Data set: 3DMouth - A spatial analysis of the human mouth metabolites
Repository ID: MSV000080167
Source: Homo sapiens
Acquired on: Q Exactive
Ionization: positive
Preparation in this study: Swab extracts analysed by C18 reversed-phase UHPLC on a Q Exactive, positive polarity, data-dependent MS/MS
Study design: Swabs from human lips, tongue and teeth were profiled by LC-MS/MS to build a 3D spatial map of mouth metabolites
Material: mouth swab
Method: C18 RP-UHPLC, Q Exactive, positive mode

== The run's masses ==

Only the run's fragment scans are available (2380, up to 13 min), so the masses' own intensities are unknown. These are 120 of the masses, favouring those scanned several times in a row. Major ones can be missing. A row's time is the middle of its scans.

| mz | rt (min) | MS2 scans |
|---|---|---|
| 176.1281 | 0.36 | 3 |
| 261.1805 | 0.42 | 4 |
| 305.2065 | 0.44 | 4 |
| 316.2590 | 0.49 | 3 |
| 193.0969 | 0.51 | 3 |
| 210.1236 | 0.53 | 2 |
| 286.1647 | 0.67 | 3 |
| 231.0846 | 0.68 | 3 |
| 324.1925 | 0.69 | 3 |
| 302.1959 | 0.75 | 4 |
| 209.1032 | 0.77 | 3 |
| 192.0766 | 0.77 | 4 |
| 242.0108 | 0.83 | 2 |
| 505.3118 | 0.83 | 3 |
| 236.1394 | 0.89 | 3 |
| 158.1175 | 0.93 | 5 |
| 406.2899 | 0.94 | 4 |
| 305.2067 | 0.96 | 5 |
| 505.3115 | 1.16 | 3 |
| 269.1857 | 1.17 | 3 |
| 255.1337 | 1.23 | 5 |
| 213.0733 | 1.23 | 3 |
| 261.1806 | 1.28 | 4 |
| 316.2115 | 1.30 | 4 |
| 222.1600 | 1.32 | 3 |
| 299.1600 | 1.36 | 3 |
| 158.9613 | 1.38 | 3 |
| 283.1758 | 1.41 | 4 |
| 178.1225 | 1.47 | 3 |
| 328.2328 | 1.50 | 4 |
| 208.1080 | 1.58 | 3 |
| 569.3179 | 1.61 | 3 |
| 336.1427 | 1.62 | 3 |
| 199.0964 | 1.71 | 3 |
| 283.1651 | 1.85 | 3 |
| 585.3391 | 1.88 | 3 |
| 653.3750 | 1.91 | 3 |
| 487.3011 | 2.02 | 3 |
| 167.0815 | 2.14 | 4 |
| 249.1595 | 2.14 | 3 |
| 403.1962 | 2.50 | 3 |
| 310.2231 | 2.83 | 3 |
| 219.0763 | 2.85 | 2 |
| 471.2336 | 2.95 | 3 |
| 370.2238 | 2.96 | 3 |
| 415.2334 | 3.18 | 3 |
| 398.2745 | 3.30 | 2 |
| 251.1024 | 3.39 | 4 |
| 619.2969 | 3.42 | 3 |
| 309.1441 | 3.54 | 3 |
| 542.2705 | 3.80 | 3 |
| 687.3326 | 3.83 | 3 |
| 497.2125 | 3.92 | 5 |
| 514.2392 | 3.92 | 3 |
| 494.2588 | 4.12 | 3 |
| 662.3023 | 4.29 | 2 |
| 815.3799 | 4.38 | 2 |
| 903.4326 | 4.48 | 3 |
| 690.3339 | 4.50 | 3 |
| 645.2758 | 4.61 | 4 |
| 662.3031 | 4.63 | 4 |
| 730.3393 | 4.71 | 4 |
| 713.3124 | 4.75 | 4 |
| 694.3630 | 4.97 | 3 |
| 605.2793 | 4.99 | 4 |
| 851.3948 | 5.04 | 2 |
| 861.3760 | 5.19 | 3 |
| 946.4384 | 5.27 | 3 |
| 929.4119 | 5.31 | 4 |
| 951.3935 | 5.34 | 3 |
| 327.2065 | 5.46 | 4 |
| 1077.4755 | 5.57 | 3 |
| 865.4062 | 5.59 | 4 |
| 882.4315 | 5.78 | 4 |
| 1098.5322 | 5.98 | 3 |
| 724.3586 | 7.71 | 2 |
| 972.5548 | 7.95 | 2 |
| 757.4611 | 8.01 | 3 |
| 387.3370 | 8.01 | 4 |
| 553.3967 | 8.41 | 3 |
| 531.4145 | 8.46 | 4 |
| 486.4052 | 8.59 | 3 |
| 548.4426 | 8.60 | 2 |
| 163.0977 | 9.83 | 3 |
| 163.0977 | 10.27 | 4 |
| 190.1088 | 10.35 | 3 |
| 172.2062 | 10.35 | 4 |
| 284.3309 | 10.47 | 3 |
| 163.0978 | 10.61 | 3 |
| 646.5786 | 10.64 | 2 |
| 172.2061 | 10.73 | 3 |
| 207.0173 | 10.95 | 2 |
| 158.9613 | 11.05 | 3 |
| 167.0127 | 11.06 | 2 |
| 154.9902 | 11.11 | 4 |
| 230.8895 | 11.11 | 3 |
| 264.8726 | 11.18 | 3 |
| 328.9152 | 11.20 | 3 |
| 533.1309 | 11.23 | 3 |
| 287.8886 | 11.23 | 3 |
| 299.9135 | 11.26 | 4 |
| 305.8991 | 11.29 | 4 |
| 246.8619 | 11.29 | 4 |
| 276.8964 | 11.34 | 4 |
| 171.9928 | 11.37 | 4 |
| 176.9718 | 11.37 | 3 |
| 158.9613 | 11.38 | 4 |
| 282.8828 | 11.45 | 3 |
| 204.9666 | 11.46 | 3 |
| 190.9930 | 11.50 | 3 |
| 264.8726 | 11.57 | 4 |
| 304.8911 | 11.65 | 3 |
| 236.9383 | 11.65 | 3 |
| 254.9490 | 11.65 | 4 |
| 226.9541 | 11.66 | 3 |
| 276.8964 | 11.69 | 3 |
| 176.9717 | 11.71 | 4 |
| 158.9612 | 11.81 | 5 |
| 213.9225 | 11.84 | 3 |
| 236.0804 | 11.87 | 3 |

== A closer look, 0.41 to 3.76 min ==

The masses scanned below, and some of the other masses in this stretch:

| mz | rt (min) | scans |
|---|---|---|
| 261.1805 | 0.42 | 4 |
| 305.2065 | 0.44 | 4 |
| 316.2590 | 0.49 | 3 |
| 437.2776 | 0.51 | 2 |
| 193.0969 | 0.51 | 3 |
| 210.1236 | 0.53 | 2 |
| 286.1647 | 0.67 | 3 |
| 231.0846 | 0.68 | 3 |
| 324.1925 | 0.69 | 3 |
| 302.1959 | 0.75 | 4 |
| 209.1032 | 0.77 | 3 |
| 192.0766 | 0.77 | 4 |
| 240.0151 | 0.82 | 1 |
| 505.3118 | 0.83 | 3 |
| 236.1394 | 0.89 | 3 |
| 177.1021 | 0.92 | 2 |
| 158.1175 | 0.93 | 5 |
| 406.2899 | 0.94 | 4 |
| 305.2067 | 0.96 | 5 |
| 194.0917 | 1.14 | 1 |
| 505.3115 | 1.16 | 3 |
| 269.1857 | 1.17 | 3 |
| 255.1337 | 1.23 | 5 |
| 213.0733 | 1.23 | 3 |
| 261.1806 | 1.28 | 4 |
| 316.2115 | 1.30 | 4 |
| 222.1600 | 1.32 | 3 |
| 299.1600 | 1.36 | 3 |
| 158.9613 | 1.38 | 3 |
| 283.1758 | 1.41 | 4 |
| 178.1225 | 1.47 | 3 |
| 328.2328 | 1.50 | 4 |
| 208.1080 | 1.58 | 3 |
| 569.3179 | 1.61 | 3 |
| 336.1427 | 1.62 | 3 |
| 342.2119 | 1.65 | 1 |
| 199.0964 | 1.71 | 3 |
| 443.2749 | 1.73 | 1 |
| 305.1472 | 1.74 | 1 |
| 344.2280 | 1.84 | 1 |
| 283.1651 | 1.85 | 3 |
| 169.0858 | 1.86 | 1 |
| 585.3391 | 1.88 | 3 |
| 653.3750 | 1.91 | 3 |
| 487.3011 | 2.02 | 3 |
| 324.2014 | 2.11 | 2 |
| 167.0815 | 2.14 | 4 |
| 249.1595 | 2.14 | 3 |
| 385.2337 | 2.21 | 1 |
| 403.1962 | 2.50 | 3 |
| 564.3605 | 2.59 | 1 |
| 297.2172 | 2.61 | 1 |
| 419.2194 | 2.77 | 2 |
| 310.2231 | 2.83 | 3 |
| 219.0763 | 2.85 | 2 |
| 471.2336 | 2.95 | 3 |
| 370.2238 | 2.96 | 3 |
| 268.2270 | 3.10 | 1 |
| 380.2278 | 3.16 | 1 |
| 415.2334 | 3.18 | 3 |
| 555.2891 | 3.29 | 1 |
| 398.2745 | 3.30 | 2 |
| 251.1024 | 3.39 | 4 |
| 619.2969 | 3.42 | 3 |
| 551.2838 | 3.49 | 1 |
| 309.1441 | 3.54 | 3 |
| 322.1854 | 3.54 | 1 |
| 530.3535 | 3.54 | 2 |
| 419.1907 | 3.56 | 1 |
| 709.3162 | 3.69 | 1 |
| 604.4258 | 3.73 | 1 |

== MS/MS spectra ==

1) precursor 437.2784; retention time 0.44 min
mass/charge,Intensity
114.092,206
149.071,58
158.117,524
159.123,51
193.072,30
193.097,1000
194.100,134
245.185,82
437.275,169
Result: Ion formula probably C22H37N4O5+. Estimated probability 0.61.
Peak assignments:
- 437.275 C22H37N4O5+ (precursor)
- 245.185 C12H25N2O3+
- 193.097 C10H13N2O2+
- 158.117 C8H16NO2+
- 149.071 C8H9N2O+
- 114.092 C6H12NO+

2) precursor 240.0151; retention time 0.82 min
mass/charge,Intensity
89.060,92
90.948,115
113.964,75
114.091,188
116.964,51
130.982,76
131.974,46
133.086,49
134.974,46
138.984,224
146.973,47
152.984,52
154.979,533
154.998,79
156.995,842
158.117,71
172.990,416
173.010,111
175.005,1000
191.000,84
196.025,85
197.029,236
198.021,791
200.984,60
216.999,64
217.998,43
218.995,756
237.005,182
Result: Formula candidates: C6H10NO7S+ 0.10.

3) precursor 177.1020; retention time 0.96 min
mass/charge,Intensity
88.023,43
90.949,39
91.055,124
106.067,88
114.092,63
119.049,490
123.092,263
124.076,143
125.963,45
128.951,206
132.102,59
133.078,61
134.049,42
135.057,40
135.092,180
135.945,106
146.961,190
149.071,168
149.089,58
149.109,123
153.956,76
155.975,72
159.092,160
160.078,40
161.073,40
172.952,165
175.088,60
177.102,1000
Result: Ion C10H13N2O+, likely [M+H]+ of C10H12N2O; structure open. Estimated probability 0.91.
Peak assignments:
- 177.102 C10H13N2O+ (precursor)
- 160.078 C10H10NO+
- 159.092 C10H11N2+
- 149.071 C8H9N2O+
- 135.092 C8H11N2+
- 135.057 C7H7N2O+
- 133.078 C8H9N2+
- 124.076 C7H10NO+
- 123.092 C7H11N2+
- 119.049 C8H7O+
- 106.067 C7H8N+
- 91.055 C7H7+
Candidates for C10H12N2O [M+H]+, with the chance of each:
- N-(3-amino-4-methylphenyl)prop-2-enamide, C=CC(=O)Nc1ccc(C)c(N)c1 17%
- not listed 83%

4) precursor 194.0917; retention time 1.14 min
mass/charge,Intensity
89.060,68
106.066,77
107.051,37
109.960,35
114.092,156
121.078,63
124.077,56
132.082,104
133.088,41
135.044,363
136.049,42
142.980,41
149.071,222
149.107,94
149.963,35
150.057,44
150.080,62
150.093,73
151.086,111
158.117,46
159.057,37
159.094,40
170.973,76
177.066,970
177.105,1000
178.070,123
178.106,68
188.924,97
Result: The ion is C9H12N3O2+. Estimated probability 0.93.
Peak assignments:
- 177.066 C9H9N2O2+
- 151.086 C8H11N2O+
- 149.071 C8H9N2O+
- 135.044 C8H7O2+
- 124.077 C7H10NO+
- 121.078 C7H9N2+
- 106.066 C7H8N+

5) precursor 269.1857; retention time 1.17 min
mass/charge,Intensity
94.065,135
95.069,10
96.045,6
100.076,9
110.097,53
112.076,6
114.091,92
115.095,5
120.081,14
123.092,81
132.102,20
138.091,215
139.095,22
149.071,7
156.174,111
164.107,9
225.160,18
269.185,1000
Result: The ion is C14H25N2O3+. Estimated probability 0.96.
Peak assignments:
- 269.185 C14H25N2O3+ (precursor)
- 225.160 C12H21N2O2+
- 164.107 C10H14NO+
- 156.174 C10H22N+
- 138.091 C8H12NO+
- 132.102 C6H14NO2+
- 123.092 C7H11N2+
- 120.081 C8H10N+
- 114.091 C6H12NO+
- 110.097 C7H12N+
- 94.065 C6H8N+

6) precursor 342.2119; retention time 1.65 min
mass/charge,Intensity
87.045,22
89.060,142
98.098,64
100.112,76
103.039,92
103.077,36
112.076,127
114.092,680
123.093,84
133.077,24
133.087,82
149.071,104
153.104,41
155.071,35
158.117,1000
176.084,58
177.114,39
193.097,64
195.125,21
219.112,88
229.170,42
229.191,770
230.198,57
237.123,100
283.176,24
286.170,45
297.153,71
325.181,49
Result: Low-mass fragments fit 123.093 C7H11N2+, 103.039 C4H7O3+, 100.112 C6H14N+, 98.098 C6H12N+, 89.060 C4H9O2+.

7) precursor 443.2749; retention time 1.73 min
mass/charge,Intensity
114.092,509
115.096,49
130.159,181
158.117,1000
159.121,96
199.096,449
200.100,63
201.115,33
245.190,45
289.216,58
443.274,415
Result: Low-mass fragments fit 130.159 C8H20N+. Formula candidates: C22H39N2O7+ 0.27.

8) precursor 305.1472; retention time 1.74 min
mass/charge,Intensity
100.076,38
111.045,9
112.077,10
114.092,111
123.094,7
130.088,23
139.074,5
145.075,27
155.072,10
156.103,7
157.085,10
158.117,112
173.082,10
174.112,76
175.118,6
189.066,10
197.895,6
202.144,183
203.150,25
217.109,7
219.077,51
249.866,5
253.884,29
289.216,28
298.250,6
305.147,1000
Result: Ion C14H22N2NaO4+, likely [M+Na]+ of C14H22N2O4; structure open. Estimated probability 0.90. Class: Benzene and substituted derivatives. Another ion of the same compound would help confirm this.
Peak assignments:
- 305.147 C14H22N2NaO4+ (precursor)
- 202.144 C10H20NO3+
- 189.066 C8H10N2NaO2+
- 174.112 C8H16NO3+
- 158.117 C8H16NO2+
- 156.103 C8H14NO2+
- 130.088 C6H12NO2+
- 114.092 C6H12NO+
- 112.077 C6H10NO+
- 111.045 C6H7O2+
- 100.076 C5H10NO+

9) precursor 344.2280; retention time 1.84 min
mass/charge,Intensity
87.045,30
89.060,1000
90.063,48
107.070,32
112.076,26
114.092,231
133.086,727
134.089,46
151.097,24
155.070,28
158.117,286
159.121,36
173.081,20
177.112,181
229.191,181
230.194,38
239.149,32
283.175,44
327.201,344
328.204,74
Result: The ion is C14H34NO8+. Estimated probability 1.00. Class: Organooxygen compounds.
Peak assignments:
- 327.201 C14H31O8+
- 283.175 C12H27O7+
- 177.112 C8H17O4+
- 158.117 C8H16NO2+
- 133.086 C6H13O3+
- 89.060 C4H9O2+

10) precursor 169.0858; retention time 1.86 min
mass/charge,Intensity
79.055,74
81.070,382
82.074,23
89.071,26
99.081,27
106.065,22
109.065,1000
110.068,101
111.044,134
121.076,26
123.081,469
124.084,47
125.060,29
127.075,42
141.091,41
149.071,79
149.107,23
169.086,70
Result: Ion C9H13O3+, likely [M+H]+ of C9H12O3; structure open. Estimated probability 0.81.
Peak assignments:
- 169.086 C9H13O3+ (precursor)
- 141.091 C8H13O2+
- 127.075 C7H11O2+
- 123.081 C8H11O+
- 111.044 C6H7O2+
- 109.065 C7H9O+
- 81.070 C6H9+
- 79.055 C6H7+
Candidates for C9H12O3 [M+H]+, with the chance of each:
- 3-methyl-2-(3-oxobutyl)-2H-furan-5-one, CC(=O)CCC1OC(=O)C=C1C 13%
- 3,5-dimethyl-5-(2-oxopropyl)furan-2-one, CC(=O)CC1(C)C=C(C)C(=O)O1 5%
- CC(=O)CCC1=C(C)COC1=O (in silico) 4%
- not listed 78%

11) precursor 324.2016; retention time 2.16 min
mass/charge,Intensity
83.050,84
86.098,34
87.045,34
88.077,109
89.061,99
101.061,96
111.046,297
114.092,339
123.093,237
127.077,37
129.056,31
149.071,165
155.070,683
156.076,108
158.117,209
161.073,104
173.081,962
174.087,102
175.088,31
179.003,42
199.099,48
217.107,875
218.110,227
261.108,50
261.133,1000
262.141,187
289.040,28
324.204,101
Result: The ion is C14H30NO7+. Estimated probability 0.97.
Peak assignments:
- 324.204 C14H30NO7+ (precursor)
- 261.133 C12H21O6+
- 158.117 C8H16NO2+
- 111.046 C6H7O2+
- 101.061 C5H9O2+
- 89.061 C4H9O2+
- 83.050 C5H7O+

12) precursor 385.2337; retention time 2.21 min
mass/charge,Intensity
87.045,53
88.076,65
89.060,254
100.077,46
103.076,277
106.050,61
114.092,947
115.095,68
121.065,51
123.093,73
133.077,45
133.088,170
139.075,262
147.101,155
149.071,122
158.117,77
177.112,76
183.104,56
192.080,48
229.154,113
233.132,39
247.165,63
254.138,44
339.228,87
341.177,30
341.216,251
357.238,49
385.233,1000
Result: Ion C19H33N2O6+, likely [M+H]+ of C19H32N2O6; structure open. Estimated probability 0.80.
Peak assignments:
- 385.233 C19H33N2O6+ (precursor)
- 357.238 C18H33N2O5+
- 339.228 C18H31N2O4+
- 254.138 C13H20NO4+
- 247.165 C11H23N2O4+
- 229.154 C11H21N2O3+
- 192.080 C14H10N+
- 177.112 C8H17O4+
- 158.117 C8H16NO2+
- 149.071 C8H9N2O+
- 147.101 C7H15O3+
- 139.075 C8H11O2+
- 133.088 C6H13O3+
- 133.077 C8H9N2+
- 123.093 C7H11N2+
- 121.065 C8H9O+
- 114.092 C6H12NO+
- 106.050 C3H8NO3+
- 103.076 C5H11O2+
- 100.077 C5H10NO+
- 89.060 C4H9O2+
- 88.076 C4H10NO+
- 87.045 C4H7O2+

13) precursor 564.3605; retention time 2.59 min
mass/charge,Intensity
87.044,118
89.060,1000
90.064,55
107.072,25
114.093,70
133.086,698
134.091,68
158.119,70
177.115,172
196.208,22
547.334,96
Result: The ion is C24H54NO13+. Estimated probability 1.00. Class: Organooxygen compounds.
Peak assignments:
- 547.334 C24H51O13+
- 158.119 C8H16NO2+
- 133.086 C6H13O3+
- 89.060 C4H9O2+
- 87.044 C4H7O2+

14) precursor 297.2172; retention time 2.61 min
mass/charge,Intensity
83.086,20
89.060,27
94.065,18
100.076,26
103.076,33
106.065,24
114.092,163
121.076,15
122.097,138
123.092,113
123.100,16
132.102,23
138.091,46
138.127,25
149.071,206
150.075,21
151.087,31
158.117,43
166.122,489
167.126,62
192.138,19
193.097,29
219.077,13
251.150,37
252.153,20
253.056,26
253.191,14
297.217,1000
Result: The ion is C16H29N2O3+. Estimated probability 0.91.
Peak assignments:
- 297.217 C16H29N2O3+ (precursor)
- 166.122 C10H16NO+
- 158.117 C8H16NO2+
- 151.087 C8H11N2O+
- 149.071 C8H9N2O+
- 138.127 C9H16N+
- 138.091 C8H12NO+
- 132.102 C6H14NO2+
- 123.092 C7H11N2+
- 122.097 C8H12N+
- 114.092 C6H12NO+
- 106.065 C7H8N+
- 103.076 C5H11O2+
- 100.076 C5H10NO+
- 83.086 C6H11+

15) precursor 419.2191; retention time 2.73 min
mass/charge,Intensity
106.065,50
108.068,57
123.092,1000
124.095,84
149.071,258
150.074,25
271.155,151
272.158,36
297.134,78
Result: The ion is C23H27N6O2+. Possibly formed in the source. Estimated probability 0.98.
Peak assignments:
- 297.134 C16H17N4O2+
- 271.155 C15H19N4O+
- 149.071 C8H9N2O+
- 123.092 C7H11N2+
- 106.065 C7H8N+

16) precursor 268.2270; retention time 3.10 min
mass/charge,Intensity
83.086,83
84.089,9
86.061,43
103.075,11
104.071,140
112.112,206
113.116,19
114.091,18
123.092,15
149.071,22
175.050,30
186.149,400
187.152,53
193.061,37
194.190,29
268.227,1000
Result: The ion is C16H30NO2+. Estimated probability 0.99.
Peak assignments:
- 268.227 C16H30NO2+ (precursor)
- 194.190 C13H24N+
- 186.149 C10H20NO2+
- 114.091 C6H12NO+
- 112.112 C7H14N+
- 104.071 C4H10NO2+
- 86.061 C4H8NO+
- 83.086 C6H11+

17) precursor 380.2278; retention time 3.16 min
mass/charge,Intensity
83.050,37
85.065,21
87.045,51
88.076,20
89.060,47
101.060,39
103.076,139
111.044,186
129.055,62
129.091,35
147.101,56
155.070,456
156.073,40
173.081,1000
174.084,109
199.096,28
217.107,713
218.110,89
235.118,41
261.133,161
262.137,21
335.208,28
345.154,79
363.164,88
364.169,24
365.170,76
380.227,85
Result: Ion formula probably C17H34NO8+. Estimated probability 0.75.
Peak assignments:
- 380.227 C17H34NO8+ (precursor)
- 261.133 C12H21O6+
- 235.118 C10H19O6+
- 217.107 C10H17O5+
- 147.101 C7H15O3+
- 129.055 C6H9O3+
- 111.044 C6H7O2+
- 103.076 C5H11O2+
- 89.060 C4H9O2+
- 87.045 C4H7O2+

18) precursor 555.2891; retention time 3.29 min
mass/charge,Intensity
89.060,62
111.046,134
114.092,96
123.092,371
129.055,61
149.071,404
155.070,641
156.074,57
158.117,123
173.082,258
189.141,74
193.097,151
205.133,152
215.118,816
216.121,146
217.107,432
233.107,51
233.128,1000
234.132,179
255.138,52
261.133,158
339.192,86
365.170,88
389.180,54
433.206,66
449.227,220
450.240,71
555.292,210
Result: Low-mass fragments fit 111.046 C6H7O2+, 89.060 C4H9O2+.

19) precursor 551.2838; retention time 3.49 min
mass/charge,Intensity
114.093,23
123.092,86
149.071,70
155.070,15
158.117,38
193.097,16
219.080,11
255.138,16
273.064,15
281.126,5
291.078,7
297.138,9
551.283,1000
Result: The ion is C24H48KO11+. Another ion of the same compound would help confirm this.

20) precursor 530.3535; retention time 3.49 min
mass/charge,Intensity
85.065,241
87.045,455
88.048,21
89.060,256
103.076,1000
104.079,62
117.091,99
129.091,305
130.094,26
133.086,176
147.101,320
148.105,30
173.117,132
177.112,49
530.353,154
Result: [M+NH4]+ of C24H48O11; best candidate, uncertain: C=CCOCCOCCOCCOCCOCCOCCOCCOCCOCCOCCOC. Estimated probability 0.52.
Peak assignments:
- 530.353 C24H52NO11+ (precursor)
- 177.112 C8H17O4+
- 173.117 C9H17O3+
- 147.101 C7H15O3+
- 133.086 C6H13O3+
- 129.091 C7H13O2+
- 117.091 C6H13O2+
- 103.076 C5H11O2+
- 89.060 C4H9O2+
- 87.045 C4H7O2+
- 85.065 C5H9O+
Candidates for C24H48O11 [M+NH4]+, with the chance of each:
- C=CCOCCOCCOCCOCCOCCOCCOCCOCCOCCOCCOC 52%
- C=COCCCOCCOCCOCCOCCOCCOCCOCCOCCOCCOC 3%
- not listed 45%

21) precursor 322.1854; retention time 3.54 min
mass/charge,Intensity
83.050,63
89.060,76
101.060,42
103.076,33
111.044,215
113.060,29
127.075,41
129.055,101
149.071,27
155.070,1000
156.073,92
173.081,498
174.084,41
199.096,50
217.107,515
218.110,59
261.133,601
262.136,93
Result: Ion C14H28NO7+, likely [M+NH4]+ of C14H24O7; structure open. Estimated probability 0.94.
Peak assignments:
- 261.133 C12H21O6+
- 217.107 C10H17O5+
- 129.055 C6H9O3+
- 127.075 C7H11O2+
- 111.044 C6H7O2+
- 101.060 C5H9O2+
- 89.060 C4H9O2+
- 83.050 C5H7O+
Candidates for C14H24O7 [M+NH4]+, with the chance of each:
- 1,4,7,10,13-pentaoxacyclononadecane-14,19-dione, O=C1CCCCC(=O)OCCOCCOCCOCCO1 52%
- not listed 48%

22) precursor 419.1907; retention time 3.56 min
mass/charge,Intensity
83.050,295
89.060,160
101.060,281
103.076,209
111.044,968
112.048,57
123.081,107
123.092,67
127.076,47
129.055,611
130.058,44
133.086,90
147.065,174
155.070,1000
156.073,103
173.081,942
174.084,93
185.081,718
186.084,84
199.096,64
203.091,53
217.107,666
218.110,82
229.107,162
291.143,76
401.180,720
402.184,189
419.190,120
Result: Ion C19H31O10+, likely [M+H]+ of C19H30O10; structure open. Estimated probability 0.77.
Peak assignments:
- 419.190 C19H31O10+ (precursor)
- 401.180 C19H29O9+
- 291.143 C13H23O7+
- 229.107 C11H17O5+
- 217.107 C10H17O5+
- 203.091 C9H15O5+
- 199.096 C10H15O4+
- 185.081 C9H13O4+
- 147.065 C6H11O4+
- 133.086 C6H13O3+
- 129.055 C6H9O3+
- 127.076 C7H11O2+
- 123.081 C8H11O+
- 111.044 C6H7O2+
- 103.076 C5H11O2+
- 101.060 C5H9O2+
- 89.060 C4H9O2+
- 83.050 C5H7O+

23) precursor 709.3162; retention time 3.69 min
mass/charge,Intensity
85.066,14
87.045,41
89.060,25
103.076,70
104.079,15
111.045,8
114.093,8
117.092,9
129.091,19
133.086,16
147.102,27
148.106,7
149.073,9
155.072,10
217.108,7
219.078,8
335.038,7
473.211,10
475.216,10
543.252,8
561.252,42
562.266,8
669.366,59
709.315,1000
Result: Ion formula probably C32H50N2NaO14+. Another ion of the same compound would help confirm this. Estimated probability 0.83.
Peak assignments:
- 709.315 C32H50N2NaO14+ (precursor)
- 217.108 C10H17O5+
- 147.102 C7H15O3+
- 133.086 C6H13O3+
- 129.091 C7H13O2+
- 117.092 C6H13O2+
- 114.093 C6H12NO+
- 111.045 C6H7O2+
- 103.076 C5H11O2+
- 89.060 C4H9O2+
- 87.045 C4H7O2+
- 85.066 C5H9O+

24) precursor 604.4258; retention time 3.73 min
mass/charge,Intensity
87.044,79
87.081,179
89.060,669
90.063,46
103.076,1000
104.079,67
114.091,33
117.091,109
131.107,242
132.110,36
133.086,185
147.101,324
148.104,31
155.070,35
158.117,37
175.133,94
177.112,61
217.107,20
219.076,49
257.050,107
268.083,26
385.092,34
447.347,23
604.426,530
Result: Ion C28H62NO12+, likely [M+NH4]+ of C28H58O12; structure open. Estimated probability 0.98. Class: Organooxygen compounds.
Peak assignments:
- 604.426 C28H62NO12+ (precursor)
- 257.050 C7H13O10+
- 177.112 C8H17O4+
- 175.133 C9H19O3+
- 147.101 C7H15O3+
- 133.086 C6H13O3+
- 131.107 C7H15O2+
- 117.091 C6H13O2+
- 103.076 C5H11O2+
- 89.060 C4H9O2+
- 87.081 C5H11O+
- 87.044 C4H7O2+

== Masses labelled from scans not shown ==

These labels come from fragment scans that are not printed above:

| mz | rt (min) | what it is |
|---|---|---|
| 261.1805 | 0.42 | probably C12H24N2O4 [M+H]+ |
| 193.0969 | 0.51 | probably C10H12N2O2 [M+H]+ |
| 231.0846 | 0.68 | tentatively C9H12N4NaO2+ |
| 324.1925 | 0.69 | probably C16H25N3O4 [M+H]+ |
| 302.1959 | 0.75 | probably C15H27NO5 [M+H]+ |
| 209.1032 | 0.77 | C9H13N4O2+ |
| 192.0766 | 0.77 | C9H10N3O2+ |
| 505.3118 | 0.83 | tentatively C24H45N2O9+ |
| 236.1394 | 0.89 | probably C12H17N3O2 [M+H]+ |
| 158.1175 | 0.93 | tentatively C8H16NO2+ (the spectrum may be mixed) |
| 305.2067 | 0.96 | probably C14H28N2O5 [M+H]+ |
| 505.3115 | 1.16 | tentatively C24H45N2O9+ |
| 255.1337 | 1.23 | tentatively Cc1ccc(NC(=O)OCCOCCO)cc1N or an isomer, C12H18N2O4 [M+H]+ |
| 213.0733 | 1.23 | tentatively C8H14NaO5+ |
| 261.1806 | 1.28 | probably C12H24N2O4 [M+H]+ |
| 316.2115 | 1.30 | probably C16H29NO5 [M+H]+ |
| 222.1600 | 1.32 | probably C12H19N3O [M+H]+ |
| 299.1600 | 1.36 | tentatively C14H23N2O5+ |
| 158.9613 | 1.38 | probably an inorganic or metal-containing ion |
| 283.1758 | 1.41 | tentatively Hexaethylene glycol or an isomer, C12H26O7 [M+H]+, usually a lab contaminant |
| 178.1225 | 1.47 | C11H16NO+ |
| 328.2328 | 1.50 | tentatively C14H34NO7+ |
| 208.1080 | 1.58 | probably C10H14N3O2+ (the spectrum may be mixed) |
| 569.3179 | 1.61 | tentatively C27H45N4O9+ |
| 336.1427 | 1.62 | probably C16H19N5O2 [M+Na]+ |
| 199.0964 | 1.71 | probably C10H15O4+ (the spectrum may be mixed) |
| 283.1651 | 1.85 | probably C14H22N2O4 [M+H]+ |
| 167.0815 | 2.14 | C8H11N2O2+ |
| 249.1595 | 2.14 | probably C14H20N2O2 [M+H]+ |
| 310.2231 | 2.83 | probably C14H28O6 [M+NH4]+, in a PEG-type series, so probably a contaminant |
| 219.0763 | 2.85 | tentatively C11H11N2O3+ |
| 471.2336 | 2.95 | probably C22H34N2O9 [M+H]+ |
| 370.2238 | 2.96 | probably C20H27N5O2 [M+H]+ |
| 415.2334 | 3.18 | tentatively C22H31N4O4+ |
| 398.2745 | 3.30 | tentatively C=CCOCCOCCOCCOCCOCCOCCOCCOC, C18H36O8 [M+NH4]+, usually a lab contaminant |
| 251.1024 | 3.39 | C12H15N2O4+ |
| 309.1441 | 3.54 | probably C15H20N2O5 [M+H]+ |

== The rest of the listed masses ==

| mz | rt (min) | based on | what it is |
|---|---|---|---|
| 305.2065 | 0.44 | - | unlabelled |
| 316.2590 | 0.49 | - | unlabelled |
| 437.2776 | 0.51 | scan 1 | tentatively C22H37N4O5+ |
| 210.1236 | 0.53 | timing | probably [M+NH4]+ of the molecule that gives 193.0969 (C10H12N2O2) |
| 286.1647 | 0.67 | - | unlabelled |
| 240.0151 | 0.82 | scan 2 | unlabelled |
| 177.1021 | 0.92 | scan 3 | probably C10H12N2O [M+H]+ |
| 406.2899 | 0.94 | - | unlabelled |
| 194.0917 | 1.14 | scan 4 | C9H12N3O2+ |
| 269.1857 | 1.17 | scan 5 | C14H25N2O3+ |
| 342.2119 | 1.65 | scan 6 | unlabelled |
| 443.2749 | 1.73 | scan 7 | unlabelled |
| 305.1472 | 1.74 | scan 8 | probably C14H22N2O4 [M+Na]+ |
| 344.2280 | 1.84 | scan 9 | C14H34NO8+ |
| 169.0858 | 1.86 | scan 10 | probably C9H12O3 [M+H]+ |
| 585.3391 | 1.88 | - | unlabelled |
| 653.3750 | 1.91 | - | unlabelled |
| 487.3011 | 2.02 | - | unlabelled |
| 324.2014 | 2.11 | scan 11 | C14H30NO7+ |
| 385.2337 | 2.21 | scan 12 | probably C19H32N2O6 [M+H]+ |
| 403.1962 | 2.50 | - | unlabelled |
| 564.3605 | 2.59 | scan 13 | C24H54NO13+ |
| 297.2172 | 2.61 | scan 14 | C16H29N2O3+ |
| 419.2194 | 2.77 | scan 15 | C23H27N6O2+ |
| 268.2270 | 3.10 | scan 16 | C16H30NO2+ |
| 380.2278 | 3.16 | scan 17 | tentatively C17H34NO8+ |
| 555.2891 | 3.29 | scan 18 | unlabelled |
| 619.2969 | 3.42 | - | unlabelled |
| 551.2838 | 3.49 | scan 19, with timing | probably [M+K]+ of the molecule that gives 530.3535 (tentatively C=CCOCCOCCOCCOCCOCCOCCOCCOCCOCCOCCOC), usually a lab contaminant |
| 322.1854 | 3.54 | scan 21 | probably C14H24O7 [M+NH4]+ |
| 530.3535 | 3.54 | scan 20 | tentatively C=CCOCCOCCOCCOCCOCCOCCOCCOCCOCCOCCOC, C24H48O11 [M+NH4]+, usually a lab contaminant |
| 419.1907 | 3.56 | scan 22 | probably C19H30O10 [M+H]+ |
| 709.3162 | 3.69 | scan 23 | tentatively C32H50N2NaO14+ |
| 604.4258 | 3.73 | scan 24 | probably C28H58O12 [M+NH4]+ |

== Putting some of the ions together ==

- At 0.51 min, 2 masses probably come from one molecule, C10H12N2O2: 193.0969 [M+H]+ and 210.1236 [M+NH4]+.
- At 3.54 min, 2 masses probably come from one molecule, tentatively C=CCOCCOCCOCCOCCOCCOCCOCCOCCOCCOCCOC (C24H48O11), usually a lab contaminant: 530.3535 [M+NH4]+ and 551.2838 [M+K]+.